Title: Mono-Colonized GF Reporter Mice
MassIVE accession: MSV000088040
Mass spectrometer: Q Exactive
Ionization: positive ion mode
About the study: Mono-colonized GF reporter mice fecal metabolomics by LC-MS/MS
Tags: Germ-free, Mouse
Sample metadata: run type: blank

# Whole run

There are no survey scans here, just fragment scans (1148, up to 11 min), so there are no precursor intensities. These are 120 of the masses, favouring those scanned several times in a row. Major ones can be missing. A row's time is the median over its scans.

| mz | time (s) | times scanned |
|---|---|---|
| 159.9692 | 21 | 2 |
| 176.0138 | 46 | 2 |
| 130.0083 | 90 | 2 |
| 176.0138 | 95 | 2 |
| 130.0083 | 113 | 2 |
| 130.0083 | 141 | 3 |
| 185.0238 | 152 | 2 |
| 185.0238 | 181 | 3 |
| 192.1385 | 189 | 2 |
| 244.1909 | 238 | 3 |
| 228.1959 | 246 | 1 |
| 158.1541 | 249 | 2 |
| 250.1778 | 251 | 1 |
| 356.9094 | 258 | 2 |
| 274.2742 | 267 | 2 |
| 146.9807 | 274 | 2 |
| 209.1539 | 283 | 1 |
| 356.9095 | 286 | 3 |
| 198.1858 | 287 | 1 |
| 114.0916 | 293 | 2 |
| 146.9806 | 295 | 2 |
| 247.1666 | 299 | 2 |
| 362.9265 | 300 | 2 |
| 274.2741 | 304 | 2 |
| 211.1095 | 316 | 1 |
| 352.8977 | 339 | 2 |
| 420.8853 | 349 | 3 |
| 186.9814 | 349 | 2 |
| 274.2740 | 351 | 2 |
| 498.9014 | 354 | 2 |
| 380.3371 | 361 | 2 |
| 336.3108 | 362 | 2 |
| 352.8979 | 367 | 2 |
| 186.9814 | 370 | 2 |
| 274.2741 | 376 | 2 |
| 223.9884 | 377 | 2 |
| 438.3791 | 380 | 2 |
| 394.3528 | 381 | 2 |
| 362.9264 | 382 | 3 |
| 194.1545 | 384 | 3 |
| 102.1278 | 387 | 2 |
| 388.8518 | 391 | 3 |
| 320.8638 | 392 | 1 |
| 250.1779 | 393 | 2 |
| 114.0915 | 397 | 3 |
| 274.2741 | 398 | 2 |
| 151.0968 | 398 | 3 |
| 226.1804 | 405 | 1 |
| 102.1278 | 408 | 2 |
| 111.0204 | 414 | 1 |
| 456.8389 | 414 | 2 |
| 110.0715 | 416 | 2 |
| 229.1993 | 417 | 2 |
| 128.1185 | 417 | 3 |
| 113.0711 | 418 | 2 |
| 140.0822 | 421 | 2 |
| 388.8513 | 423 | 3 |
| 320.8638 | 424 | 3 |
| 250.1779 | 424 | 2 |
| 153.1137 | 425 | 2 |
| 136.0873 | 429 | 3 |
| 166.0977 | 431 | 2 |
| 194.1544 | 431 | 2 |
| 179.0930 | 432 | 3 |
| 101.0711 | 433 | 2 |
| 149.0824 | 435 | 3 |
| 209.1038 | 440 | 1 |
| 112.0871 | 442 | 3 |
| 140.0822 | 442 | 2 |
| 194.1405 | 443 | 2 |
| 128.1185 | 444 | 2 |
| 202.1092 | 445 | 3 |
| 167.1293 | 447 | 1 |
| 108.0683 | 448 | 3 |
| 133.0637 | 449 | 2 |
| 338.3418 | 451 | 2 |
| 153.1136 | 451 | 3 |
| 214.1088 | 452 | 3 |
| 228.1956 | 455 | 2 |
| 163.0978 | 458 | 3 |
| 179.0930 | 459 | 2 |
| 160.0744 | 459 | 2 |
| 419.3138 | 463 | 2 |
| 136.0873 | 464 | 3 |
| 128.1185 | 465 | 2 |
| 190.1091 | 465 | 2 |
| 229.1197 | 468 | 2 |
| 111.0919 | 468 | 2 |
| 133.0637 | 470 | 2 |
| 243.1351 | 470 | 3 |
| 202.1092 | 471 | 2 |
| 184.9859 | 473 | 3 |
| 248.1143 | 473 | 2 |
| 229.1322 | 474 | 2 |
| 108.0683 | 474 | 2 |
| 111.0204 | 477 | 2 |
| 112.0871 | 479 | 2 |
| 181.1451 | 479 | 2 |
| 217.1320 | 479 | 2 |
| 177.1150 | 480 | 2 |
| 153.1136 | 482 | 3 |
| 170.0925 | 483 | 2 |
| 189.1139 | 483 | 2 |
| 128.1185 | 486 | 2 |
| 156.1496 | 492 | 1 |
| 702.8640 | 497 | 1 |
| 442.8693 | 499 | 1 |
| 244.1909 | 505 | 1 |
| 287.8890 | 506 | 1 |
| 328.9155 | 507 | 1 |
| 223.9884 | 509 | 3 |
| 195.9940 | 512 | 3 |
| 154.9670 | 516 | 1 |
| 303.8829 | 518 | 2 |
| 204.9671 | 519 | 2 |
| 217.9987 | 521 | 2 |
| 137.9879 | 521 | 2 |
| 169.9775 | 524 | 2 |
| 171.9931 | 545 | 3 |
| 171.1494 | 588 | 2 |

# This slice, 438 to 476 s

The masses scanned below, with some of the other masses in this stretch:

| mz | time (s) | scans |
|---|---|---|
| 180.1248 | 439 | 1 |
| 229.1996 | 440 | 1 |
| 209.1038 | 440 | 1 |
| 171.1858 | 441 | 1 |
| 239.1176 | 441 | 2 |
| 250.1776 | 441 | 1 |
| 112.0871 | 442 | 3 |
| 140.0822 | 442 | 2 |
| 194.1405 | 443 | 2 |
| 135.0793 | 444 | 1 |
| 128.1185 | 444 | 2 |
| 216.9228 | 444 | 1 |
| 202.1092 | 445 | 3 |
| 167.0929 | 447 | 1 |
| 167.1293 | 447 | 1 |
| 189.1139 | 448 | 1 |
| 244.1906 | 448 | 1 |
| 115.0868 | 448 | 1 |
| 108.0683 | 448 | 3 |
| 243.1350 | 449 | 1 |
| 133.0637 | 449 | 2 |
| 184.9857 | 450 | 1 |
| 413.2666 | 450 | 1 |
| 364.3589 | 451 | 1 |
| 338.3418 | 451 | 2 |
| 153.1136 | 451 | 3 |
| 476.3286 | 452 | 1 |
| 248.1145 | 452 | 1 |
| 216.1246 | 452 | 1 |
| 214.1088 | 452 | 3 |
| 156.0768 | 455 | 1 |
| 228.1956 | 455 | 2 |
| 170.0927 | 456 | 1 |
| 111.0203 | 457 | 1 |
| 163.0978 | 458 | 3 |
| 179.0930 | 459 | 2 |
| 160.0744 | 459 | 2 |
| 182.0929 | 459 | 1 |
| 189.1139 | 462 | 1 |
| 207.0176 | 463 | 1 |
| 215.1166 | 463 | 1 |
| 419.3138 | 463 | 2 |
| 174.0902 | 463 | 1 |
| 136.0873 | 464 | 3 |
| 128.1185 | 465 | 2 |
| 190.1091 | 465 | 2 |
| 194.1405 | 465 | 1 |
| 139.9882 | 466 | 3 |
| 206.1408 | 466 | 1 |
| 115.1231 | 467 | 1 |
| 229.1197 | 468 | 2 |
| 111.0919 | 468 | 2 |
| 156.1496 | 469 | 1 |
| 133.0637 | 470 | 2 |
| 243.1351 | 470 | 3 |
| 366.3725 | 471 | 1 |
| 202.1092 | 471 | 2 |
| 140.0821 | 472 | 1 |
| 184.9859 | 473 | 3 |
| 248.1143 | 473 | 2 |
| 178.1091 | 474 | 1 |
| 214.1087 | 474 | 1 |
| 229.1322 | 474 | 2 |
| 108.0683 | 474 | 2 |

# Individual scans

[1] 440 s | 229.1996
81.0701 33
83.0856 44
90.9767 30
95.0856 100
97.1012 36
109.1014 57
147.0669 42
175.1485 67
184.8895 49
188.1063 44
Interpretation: Ion formula probably C13H26NO2+. What was isolated is the M+1 isotope of that ion. (p = 0.73)

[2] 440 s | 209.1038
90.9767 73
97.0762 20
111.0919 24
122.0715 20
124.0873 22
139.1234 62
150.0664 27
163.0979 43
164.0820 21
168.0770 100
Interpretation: Ion formula probably C9H13N4O2+. (p = 0.64).
Peak formulas, by exact mass: 97.0762: C5H9N2+ | 111.0919: C6H11N2+ | 122.0715: C6H8N3+ | 124.0873: C6H10N3+ | 150.0664: C7H8N3O+ | 163.0979: C8H11N4+ | 164.0820: C8H10N3O+ | 168.0770: C7H10N3O2+

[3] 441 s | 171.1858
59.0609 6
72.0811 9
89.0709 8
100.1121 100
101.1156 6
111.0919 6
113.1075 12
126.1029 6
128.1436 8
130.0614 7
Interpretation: Likely formula C10H22N2 ([M+H]+, ion C10H23N2+). (p = 0.79).
Peak formulas, by exact mass: 59.0609: C2H7N2+ | 72.0811: C4H10N+ | 100.1121: C6H14N+ | 113.1075: C6H13N2+ | 128.1436: C8H18N+

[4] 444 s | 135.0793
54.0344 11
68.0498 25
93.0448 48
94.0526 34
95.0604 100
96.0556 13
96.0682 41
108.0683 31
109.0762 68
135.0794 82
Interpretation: Precursor loses HCN to 108.0683. Small ions: 96.0556 C4H6N3+, 95.0604 C5H7N2+, 93.0448 C5H5N2+, 68.0498 C4H6N+.

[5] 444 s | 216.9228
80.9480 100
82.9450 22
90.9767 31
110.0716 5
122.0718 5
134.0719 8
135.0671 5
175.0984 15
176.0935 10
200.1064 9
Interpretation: Likely salt cluster ion: C2O2ClF3Na3+. (p = 0.97)

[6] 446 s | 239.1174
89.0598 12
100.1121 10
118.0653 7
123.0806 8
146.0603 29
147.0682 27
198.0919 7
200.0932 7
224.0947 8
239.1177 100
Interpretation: Ion formula probably C15H15N2O+. A better scan would help confirm this. (p = 0.79).
Peak formulas, by exact mass: 118.0653: C8H8N+ | 123.0806: C8H11O+ | 146.0603: C9H8NO+ | 147.0682: C9H9NO+• | 198.0919: C13H12NO+ | 224.0947: C14H12N2O+• | 239.1177: precursor

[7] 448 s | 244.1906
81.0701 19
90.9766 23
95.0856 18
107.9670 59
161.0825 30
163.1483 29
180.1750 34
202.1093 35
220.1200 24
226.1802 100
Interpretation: Likely formula C13H25NO3 ([M+H]+, ion C13H26NO3+). (p = 0.86).
Peak formulas, by exact mass: 81.0701: C6H9+ | 95.0856: C7H11+ | 163.1483: C12H19+ | 180.1750: C12H22N+ | 226.1802: C13H24NO2+
Chance of each structure for C13H25NO3 [M+H]+: 13-amino-13-oxotridecanoic acid, NC(=O)CCCCCCCCCCCC(=O)O (in silico) 0.13 | 12-formamidododecanoic acid, O=CNCCCCCCCCCCCC(=O)O 0.03 | not listed 0.84

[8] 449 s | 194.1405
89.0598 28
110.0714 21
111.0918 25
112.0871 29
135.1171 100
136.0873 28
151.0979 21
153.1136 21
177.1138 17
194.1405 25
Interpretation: The ion is C9H16N5+. Another ion of the same compound would help confirm this. (p = 0.97).
Peak formulas, by exact mass: 110.0714: C5H8N3+ | 111.0918: C6H11N2+ | 112.0871: C5H10N3+ | 136.0873: C7H10N3+ | 151.0979: C7H11N4+ | 153.1136: C7H13N4+ | 194.1405: precursor

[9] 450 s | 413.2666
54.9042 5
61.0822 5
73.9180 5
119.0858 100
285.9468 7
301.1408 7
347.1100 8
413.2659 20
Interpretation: Ion formula probably C24H38NaO4+. (p = 0.52).
Peak formulas, by exact mass: 119.0858: C9H11+ | 301.1408: C16H22NaO4+ | 413.2659: precursor

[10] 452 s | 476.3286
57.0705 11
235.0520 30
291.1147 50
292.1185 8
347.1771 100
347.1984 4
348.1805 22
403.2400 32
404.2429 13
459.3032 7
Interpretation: Tentatively bis(2,4-ditert-butylphenyl) hydrogen phosphite, CC(C)(C)c1ccc(OP(O)Oc2ccc(C(C)(C)C)cc2C(C)(C)C)c(C(C)(C)C)c1 (C28H43O3P, [M+NH4]+). (p = 0.59).
Peak formulas, by exact mass: 57.0705: C4H9+ | 235.0520: C12H12O3P+ | 291.1147: C16H20O3P+ | 347.1771: C20H28O3P+ | 403.2400: C24H36O3P+ | 459.3032: C28H44O3P+
Chance of each structure for C28H43O3P [M+NH4]+: bis(2,4-ditert-butylphenyl) hydrogen phosphite, CC(C)(C)c1ccc(OP(O)Oc2ccc(C(C)(C)C)cc2C(C)(C)C)c(C(C)(C)C)c1 0.59 | not listed 0.41

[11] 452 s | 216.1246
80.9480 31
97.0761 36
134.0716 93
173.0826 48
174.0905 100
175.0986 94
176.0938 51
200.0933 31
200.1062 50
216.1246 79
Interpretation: The ion is C11H14N5+. A better scan would help confirm this. (p = 0.94).
Peak formulas, by exact mass: 97.0761: C5H9N2+ | 134.0716: C7H8N3+ | 173.0826: C9H9N4+ | 174.0905: C9H10N4+• | 175.0986: C9H11N4+ | 176.0938: C8H10N5+ | 200.0933: C10H10N5+ | 200.1062: C11H12N4+• | 216.1246: precursor

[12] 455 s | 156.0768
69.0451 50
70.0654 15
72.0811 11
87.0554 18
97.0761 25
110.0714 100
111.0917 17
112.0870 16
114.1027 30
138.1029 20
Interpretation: Tentatively histidine, NC(Cc1c[nH]cn1)C(=O)O (C6H9N3O2, [M+H]+). (p = 0.63).
Peak formulas, by exact mass: 69.0451: C3H5N2+ | 70.0654: C4H8N+ | 72.0811: C4H10N+ | 87.0554: C3H7N2O+ | 97.0761: C5H9N2+ | 110.0714: C5H8N3+ | 112.0870: C5H10N3+
Chance of each structure for C6H9N3O2 [M+H]+: histidine, NC(Cc1c[nH]cn1)C(=O)O 0.63 | not listed 0.37

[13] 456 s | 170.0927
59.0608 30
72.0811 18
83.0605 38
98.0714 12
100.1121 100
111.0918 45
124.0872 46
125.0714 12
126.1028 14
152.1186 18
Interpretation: Likely formula C7H11N3O2 ([M+H]+, ion C7H12N3O2+). (p = 0.80).
Peak formulas, by exact mass: 59.0608: C2H7N2+ | 72.0811: C4H10N+ | 83.0605: C4H7N2+ | 98.0714: C4H8N3+ | 111.0918: C6H11N2+ | 124.0872: C6H10N3+ | 125.0714: C6H9N2O+ | 126.1028: C6H12N3+
Chance of each structure: 1-Methyl-L-histidine, Cn1cnc(CC(N)C(=O)O)c1 as [M+H]+ 0.06 | 3-methylhistidine, C[n+]1c[nH]cc1CC(N)C(=O)O as [M+H]+ 0.06 | 2-(1H-imidazol-5-ylmethylamino)propanoic acid, CC(NCc1cnc[nH]1)C(=O)O as [M+H]+ 0.04 | not listed 0.84

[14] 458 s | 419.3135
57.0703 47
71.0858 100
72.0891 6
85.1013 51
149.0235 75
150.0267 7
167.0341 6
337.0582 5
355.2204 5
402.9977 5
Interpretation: Small ions: 85.1013 C6H13+, 71.0858 C5H11+, 57.0703 C4H9+. Formula candidates: C24H44NaO4+ 0.09. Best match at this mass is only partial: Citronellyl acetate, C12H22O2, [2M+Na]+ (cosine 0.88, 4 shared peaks).

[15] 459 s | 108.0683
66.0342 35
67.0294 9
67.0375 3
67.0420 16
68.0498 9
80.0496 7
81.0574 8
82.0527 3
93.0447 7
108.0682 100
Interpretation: Precursor loses HCN to 81.0574. Small ions: 93.0447 C5H5N2+, 80.0496 C5H6N+, 68.0498 C4H6N+, 67.0294 C3H3N2+, 66.0342 C4H4N+.

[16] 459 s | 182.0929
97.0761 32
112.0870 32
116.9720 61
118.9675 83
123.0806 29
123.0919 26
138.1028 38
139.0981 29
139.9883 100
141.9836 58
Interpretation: Ion formula probably C8H12N3O2+. The call may need more than this one scan.

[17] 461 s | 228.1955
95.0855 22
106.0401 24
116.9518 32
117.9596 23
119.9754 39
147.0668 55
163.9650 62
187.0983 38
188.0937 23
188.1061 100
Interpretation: Ion formula probably C13H26NO2+. The call may need more than this one scan. Some main peaks are unassigned, so the spectrum may be mixed.

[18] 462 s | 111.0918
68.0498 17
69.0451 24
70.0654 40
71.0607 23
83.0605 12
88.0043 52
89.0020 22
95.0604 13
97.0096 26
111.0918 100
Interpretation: The ion is C6H11N2+. (p = 1.00).
Peak formulas, by exact mass: 68.0498: C4H6N+ | 69.0451: C3H5N2+ | 70.0654: C4H8N+ | 71.0607: C3H7N2+ | 83.0605: C4H7N2+ | 95.0604: C5H7N2+ | 111.0918: precursor

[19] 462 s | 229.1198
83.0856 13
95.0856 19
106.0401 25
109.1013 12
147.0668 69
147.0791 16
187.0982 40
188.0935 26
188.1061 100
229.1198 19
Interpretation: Ion formula probably C11H13N6+. The call may need more than this one scan. (p = 0.68).
Peak formulas, by exact mass: 95.0856: C7H11+ | 106.0401: C5H4N3+ | 147.0668: C7H7N4+ | 147.0791: C8H9N3+• | 187.0982: C10H11N4+ | 188.0935: C9H10N5+ | 188.1061: C10H12N4+• | 229.1198: precursor

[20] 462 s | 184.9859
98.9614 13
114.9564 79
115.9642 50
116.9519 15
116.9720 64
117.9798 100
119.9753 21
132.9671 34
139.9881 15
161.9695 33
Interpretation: Reads as inorganic or metal-containing ion. (p = 0.80)

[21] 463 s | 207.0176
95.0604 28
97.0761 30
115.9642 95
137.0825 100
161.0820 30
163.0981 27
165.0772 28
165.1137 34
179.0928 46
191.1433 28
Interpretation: Small ions: 95.0604 C5H7N2+.

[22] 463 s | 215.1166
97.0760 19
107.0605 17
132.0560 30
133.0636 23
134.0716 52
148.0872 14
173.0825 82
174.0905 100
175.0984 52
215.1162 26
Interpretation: Small ions: 173.0825 C9H9N4+, 148.0872 C8H10N3+, 107.0605 C6H7N2+, 97.0760 C5H9N2+.

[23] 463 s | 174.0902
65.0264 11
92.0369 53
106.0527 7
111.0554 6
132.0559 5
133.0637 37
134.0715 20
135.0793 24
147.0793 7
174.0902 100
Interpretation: Precursor loses HCN to 147.0793. Small ions: 134.0715 C7H8N3+, 132.0559 C7H6N3+.

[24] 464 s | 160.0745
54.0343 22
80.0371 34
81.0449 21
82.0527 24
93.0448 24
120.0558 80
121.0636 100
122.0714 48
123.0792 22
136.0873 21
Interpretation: Small ions: 120.0558 C6H6N3+, 93.0448 C5H5N2+, 54.0343 C3H4N+.

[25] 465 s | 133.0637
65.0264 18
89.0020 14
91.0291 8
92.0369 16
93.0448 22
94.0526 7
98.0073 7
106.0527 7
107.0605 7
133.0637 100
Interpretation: Precursor loses HCN to 106.0527. Small ions: 93.0448 C5H5N2+, 91.0291 C5H3N2+.

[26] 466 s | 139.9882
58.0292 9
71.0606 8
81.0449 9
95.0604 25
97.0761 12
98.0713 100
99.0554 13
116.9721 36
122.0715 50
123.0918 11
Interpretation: Not annotated.

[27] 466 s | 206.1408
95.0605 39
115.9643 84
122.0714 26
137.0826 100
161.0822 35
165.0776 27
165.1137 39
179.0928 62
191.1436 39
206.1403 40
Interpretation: Ion formula probably C10H16N5+. (p = 0.68).
Peak formulas, by exact mass: 95.0605: C5H7N2+ | 122.0714: C6H8N3+ | 137.0826: C6H9N4+ | 161.0822: C8H9N4+ | 165.1137: C8H13N4+ | 206.1403: precursor

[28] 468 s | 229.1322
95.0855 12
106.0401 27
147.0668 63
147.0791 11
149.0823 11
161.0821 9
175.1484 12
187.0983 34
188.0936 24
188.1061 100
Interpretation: Small ions: 95.0855 C7H11+.

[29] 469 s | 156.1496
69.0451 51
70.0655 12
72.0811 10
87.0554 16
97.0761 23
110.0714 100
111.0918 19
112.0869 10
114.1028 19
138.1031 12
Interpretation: Likely formula C8H17N3 ([M+H]+, ion C8H18N3+). (p = 0.85).
Peak formulas, by exact mass: 69.0451: C3H5N2+ | 70.0655: C4H8N+ | 72.0811: C4H10N+ | 97.0761: C5H9N2+ | 111.0918: C6H11N2+ | 112.0869: C5H10N3+ | 114.1028: C5H12N3+

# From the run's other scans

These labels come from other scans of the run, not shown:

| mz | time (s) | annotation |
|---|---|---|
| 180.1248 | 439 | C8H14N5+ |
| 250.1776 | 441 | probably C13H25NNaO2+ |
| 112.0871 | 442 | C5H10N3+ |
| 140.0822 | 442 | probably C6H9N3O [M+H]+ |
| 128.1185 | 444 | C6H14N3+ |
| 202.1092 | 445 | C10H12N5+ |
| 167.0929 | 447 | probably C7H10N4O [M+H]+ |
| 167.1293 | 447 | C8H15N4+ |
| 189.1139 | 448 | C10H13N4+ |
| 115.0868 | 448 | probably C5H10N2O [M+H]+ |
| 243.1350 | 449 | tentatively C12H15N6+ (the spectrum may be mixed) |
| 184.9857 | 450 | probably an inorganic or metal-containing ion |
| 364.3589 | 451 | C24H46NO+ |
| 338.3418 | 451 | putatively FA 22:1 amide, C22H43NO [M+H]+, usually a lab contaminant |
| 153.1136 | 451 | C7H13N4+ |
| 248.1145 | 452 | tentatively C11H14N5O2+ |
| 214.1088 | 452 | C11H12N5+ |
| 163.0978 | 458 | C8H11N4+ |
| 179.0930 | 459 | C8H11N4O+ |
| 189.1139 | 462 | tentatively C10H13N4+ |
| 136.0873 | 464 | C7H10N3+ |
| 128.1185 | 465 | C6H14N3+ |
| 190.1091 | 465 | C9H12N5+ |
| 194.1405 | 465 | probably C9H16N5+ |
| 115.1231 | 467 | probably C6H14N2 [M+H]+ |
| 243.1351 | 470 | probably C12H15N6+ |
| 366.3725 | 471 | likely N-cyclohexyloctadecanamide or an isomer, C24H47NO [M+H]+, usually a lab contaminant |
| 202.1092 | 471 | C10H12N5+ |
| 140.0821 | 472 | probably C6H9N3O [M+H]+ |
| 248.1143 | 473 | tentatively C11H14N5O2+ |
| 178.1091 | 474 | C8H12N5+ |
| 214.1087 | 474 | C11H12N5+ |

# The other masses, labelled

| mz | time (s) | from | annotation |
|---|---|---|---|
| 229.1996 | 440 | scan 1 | perhaps an isotope peak of C13H26NO2+ |
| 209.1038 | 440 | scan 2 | tentatively C9H13N4O2+ |
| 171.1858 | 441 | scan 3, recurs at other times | probably C10H22N2 [M+H]+ (perhaps background, or a peak's tail) |
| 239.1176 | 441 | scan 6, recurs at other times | tentatively C15H15N2O+ (perhaps background, or a peak's tail) |
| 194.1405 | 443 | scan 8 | probably C9H16N5+ |
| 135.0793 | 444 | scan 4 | not assigned |
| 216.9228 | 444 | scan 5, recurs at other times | probably a salt cluster ion (perhaps background, or a peak's tail) |
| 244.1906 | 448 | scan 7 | probably C13H25NO3 [M+H]+ |
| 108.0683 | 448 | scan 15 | not assigned |
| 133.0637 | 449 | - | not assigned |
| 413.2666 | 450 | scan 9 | tentatively C24H38NaO4+ |
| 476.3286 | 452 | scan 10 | tentatively bis(2,4-ditert-butylphenyl) hydrogen phosphite, C28H43O3P [M+NH4]+, usually a lab contaminant |
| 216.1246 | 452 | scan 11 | probably C11H14N5+ |
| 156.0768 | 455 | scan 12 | tentatively histidine, C6H9N3O2 [M+H]+ |
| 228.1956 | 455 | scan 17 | tentatively C13H26NO2+ (the spectrum may be mixed) |
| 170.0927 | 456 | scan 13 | probably C7H11N3O2 [M+H]+ |
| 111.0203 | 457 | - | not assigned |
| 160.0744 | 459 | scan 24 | not assigned |
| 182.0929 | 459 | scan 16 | tentatively C8H12N3O2+ |
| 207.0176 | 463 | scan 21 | not assigned |
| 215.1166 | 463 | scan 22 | not assigned |
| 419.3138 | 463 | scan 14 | not assigned |
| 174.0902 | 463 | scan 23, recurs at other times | not assigned (perhaps background, or a peak's tail) |
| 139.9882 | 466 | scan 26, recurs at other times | not assigned (perhaps background, or a peak's tail) |
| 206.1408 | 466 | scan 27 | tentatively C10H16N5+ |
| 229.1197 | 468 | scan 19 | tentatively C11H13N6+ |
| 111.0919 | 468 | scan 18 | C6H11N2+ |
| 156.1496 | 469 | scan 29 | probably C8H17N3 [M+H]+ |
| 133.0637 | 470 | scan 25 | not assigned |
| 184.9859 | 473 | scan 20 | probably an inorganic or metal-containing ion |
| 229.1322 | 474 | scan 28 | not assigned |
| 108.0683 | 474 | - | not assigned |